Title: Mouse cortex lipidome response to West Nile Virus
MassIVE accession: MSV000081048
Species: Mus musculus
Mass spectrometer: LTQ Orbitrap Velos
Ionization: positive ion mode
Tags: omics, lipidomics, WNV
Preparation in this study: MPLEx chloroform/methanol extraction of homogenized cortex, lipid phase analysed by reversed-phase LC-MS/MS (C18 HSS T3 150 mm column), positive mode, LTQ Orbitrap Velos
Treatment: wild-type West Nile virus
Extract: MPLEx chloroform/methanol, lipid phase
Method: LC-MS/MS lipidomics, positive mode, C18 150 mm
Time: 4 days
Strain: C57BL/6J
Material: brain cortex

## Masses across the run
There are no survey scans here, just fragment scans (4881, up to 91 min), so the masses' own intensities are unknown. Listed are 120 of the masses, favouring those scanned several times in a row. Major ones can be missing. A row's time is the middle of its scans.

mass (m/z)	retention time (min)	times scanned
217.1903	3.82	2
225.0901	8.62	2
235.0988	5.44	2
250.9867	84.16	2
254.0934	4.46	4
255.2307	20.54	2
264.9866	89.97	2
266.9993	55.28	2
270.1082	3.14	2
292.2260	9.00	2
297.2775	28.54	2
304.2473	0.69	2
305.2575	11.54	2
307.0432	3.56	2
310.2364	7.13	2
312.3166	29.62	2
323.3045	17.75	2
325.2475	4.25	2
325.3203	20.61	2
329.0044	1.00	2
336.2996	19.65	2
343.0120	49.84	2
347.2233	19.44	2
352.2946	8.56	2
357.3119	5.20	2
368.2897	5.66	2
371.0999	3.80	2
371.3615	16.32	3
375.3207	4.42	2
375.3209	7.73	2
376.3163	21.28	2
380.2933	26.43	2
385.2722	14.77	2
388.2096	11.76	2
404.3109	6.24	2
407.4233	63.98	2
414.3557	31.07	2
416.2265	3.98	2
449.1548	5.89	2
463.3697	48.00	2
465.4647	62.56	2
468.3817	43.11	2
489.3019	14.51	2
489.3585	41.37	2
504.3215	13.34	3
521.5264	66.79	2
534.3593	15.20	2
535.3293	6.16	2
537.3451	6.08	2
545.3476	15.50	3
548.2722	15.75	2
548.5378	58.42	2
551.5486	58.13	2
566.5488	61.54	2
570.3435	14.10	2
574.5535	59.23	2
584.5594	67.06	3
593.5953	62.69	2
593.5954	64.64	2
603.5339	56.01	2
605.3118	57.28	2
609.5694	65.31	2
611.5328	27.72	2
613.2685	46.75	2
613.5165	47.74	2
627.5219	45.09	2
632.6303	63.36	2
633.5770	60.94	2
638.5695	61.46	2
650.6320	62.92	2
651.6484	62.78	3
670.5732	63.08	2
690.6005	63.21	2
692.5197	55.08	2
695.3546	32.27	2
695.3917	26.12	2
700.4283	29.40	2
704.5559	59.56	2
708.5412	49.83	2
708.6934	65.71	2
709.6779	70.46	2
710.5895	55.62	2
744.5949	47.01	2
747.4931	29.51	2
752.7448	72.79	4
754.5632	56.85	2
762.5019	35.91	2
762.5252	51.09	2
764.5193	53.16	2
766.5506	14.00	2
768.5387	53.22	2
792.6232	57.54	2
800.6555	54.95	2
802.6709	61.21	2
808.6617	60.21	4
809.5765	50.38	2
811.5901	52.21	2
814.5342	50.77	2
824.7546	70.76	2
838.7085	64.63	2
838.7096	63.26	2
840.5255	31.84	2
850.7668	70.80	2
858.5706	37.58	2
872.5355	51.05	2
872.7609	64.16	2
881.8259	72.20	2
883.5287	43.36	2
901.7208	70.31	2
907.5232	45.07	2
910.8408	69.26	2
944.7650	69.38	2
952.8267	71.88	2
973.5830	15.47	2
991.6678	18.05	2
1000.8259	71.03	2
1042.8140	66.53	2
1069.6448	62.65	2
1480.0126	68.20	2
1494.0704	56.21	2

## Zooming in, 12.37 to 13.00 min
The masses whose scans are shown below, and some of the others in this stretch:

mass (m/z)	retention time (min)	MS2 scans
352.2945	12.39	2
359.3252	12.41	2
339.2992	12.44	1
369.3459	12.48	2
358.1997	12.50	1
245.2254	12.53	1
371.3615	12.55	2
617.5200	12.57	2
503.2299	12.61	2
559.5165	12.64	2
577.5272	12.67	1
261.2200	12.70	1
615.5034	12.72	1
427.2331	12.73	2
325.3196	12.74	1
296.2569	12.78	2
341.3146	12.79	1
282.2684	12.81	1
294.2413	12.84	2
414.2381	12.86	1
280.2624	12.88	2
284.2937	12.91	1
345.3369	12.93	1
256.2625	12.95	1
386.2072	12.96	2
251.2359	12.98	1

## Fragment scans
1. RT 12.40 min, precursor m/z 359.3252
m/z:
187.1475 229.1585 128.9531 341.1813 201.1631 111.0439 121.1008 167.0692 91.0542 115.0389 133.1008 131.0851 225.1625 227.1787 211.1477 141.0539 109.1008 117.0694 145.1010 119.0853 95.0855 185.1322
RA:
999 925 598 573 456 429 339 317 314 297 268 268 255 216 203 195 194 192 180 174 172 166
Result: Ion formula probably C20H43N2O3+. Another ion of the same compound would help confirm this.
Peak formulas, by exact mass: 91.0542 C7H7+; 95.0855 C7H11+; 109.1008 C8H13+; 111.0439 C6H7O2+; 115.0389 C5H7O3+; 117.0694 C9H9+; 119.0853 C9H11+; 121.1008 C9H13+; 131.0851 C10H11+; 133.1008 C10H13+; 141.0539 C7H9O3+; 145.1010 C11H13+; 185.1322 C14H17+; 187.1475 C14H19+

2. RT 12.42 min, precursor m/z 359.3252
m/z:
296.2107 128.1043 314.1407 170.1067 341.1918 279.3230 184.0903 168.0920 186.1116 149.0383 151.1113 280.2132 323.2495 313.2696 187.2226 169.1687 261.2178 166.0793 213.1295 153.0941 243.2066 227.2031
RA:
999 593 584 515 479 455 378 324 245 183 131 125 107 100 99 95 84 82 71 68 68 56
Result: Ion formula probably C20H43N2O3+. Another ion of the same compound would help confirm this. Much of the strong signal is not assigned to this ion.

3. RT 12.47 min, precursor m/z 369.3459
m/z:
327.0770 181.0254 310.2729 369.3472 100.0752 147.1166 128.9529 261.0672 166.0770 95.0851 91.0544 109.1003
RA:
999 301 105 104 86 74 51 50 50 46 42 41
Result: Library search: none. No formula scored well. Losses from the precursor: C3H9N to 310.2729. Low-mass fragments fit 147.1166 C11H15+.

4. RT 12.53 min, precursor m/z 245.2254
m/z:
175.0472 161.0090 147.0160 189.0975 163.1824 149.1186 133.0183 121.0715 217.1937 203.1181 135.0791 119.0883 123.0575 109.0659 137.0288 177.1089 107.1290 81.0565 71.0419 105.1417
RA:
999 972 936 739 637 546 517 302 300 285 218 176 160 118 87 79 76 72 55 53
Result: The ion is C18H29+. This scan alone may not settle the call. Much of the strong signal is not assigned to this ion.

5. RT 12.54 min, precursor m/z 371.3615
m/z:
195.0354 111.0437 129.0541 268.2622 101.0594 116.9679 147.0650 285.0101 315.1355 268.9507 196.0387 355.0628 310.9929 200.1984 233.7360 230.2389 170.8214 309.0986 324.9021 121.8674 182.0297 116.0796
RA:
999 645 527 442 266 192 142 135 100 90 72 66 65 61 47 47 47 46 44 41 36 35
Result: Ion formula probably C22H47N2O2+. Much of the strong signal is not assigned to this ion.

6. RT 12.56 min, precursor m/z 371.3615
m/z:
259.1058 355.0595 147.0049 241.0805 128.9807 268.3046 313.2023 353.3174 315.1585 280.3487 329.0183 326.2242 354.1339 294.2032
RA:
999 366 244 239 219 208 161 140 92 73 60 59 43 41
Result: Ion formula probably C22H47N2O2+. This scan alone may not settle the call. Much of the strong signal is not assigned to this ion.

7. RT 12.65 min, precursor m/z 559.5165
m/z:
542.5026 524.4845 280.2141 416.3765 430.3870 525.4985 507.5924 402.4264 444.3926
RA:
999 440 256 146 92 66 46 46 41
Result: Ion formula probably C36H67N2O2+. This scan alone may not settle the call. Much of the strong signal is not assigned to this ion.

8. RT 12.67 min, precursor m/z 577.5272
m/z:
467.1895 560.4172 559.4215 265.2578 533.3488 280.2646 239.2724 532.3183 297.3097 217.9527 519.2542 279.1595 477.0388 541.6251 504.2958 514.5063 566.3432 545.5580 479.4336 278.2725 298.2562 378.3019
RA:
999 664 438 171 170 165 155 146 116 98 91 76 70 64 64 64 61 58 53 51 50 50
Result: Ion formula probably C36H69N2O3+. Another ion of the same compound would help confirm this. Much of the strong signal is not assigned to this ion.

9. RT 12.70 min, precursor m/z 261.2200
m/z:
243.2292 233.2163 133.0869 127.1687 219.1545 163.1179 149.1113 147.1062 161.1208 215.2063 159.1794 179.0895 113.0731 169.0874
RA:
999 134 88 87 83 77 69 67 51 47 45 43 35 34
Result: The ion is C18H29O+. This scan alone may not settle the call. Much of the strong signal is not assigned to this ion.

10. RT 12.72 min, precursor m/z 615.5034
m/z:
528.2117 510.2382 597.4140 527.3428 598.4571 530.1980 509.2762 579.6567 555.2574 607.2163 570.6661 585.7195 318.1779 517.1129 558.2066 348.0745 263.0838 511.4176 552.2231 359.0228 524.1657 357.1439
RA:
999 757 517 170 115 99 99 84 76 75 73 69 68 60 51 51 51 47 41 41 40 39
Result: Ion formula probably C36H68N2NaO4+. Another ion of the same compound would help confirm this. Much of the strong signal is not assigned to this ion.

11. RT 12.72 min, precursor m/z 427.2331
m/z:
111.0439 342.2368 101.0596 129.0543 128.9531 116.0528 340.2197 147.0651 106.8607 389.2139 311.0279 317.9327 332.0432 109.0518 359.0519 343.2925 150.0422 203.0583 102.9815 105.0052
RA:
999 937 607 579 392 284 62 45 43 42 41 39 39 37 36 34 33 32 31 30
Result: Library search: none. No formula scored well. Low-mass fragments fit 129.0543 C6H9O3+, 111.0439 C6H7O2+, 101.0596 C5H9O2+.

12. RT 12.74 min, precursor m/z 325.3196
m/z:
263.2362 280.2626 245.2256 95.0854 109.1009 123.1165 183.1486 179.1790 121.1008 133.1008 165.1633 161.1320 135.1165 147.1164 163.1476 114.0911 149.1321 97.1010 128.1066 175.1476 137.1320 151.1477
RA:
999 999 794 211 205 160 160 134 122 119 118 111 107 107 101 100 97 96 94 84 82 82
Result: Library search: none. Candidate ion formulas, none certain: C20H41N2O+, score 0.25. Losses from the precursor: C2H7N to 280.2626. Low-mass fragments fit 165.1633 C12H21+, 151.1477 C11H19+, 137.1320 C10H17+, 128.1066 C7H14NO+, 123.1165 C9H15+, 121.1008 C9H13+, 114.0911 C6H12NO+, 109.1009 C8H13+, 97.1010 C7H13+, 95.0854 C7H11+.

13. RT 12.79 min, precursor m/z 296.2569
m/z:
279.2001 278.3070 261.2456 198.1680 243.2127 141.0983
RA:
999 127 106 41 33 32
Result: The ion is C18H34NO2+. This scan alone may not settle the call. Much of the strong signal is not assigned to this ion.

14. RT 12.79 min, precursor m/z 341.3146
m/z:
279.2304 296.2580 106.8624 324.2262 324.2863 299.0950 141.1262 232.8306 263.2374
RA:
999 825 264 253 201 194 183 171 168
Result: Ion formula probably C20H41N2O2+.

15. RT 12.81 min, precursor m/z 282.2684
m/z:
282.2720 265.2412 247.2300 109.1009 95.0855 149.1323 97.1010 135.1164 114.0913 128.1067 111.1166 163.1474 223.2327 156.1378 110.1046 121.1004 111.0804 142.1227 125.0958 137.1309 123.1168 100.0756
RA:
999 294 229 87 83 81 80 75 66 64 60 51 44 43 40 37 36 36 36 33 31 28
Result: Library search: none. No formula scored well.

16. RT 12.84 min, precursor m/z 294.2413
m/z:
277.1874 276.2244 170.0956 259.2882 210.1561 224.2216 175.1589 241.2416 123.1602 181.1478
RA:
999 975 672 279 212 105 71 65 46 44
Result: Ion formula probably C18H32NO2+. This scan alone may not settle the call. Much of the strong signal is not assigned to this ion.

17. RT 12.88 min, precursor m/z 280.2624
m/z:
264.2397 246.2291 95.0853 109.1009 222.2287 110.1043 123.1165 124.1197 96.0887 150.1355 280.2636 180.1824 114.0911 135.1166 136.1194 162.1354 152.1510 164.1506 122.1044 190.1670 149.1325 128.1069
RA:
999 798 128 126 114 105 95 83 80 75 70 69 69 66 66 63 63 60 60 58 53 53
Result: The ion is C18H34NO+. This scan alone may not settle the call. Much of the strong signal is not assigned to this ion.

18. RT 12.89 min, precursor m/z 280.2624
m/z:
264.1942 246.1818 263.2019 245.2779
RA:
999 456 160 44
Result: The ion is C18H34NO+. This scan alone may not settle the call. Much of the strong signal is not assigned to this ion.

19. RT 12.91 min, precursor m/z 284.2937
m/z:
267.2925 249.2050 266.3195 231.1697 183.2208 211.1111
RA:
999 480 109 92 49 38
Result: The ion is C18H38NO+.

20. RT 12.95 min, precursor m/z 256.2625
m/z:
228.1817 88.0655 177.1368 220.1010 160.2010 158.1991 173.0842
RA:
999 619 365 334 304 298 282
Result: Ion formula probably C16H34NO+. This scan alone may not settle the call.

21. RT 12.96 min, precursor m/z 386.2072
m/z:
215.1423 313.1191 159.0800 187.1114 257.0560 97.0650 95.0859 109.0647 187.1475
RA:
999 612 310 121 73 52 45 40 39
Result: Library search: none. Candidate ion formulas, none certain: C19H33NO5P+, score 0.68; C21H28N3O4+, score 0.10. The first would be C19H32NO5P as [M+H]+. Assuming C19H33NO5P+: peaks explained: 313.1191 C15H22O5P+, 257.0560 C11H14O5P+, 215.1423 C15H19O+, 187.1114 C13H15O+, 159.0800 C11H11O+, 109.0647 C7H9O+, 97.0650 C6H9O+, 95.0859 C7H11+.

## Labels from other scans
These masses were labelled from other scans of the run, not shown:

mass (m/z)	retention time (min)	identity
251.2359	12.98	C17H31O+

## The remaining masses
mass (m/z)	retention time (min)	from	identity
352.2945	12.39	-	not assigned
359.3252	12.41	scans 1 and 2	tentatively C20H43N2O3+
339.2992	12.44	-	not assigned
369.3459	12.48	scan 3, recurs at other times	not assigned (perhaps background, or a peak's tail)
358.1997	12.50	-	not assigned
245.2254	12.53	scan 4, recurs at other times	probably C18H29+ (the spectrum may be mixed) (perhaps background, or a peak's tail)
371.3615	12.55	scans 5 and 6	tentatively C22H47N2O2+ (the spectrum may be mixed)
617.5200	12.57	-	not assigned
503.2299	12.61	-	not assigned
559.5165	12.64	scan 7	tentatively C36H67N2O2+ (the spectrum may be mixed)
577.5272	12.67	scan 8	tentatively C36H69N2O3+ (the spectrum may be mixed)
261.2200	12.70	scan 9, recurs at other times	probably C18H29O+ (the spectrum may be mixed) (perhaps background, or a peak's tail)
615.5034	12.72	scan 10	tentatively C36H68N2NaO4+ (the spectrum may be mixed)
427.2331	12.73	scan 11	not assigned
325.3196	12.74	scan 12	not assigned
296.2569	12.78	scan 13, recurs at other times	probably C18H34NO2+ (the spectrum may be mixed) (perhaps background, or a peak's tail)
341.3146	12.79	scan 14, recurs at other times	tentatively C20H41N2O2+ (perhaps background, or a peak's tail)
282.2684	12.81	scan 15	not assigned
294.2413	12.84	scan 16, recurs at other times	tentatively C18H32NO2+ (the spectrum may be mixed) (perhaps background, or a peak's tail)
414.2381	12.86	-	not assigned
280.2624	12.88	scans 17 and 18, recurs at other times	probably C18H34NO+ (the spectrum may be mixed) (perhaps background, or a peak's tail)
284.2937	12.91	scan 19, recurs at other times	C18H38NO+ (perhaps background, or a peak's tail)
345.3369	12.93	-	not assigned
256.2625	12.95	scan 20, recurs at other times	tentatively C16H34NO+ (perhaps background, or a peak's tail)
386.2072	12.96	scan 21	not assigned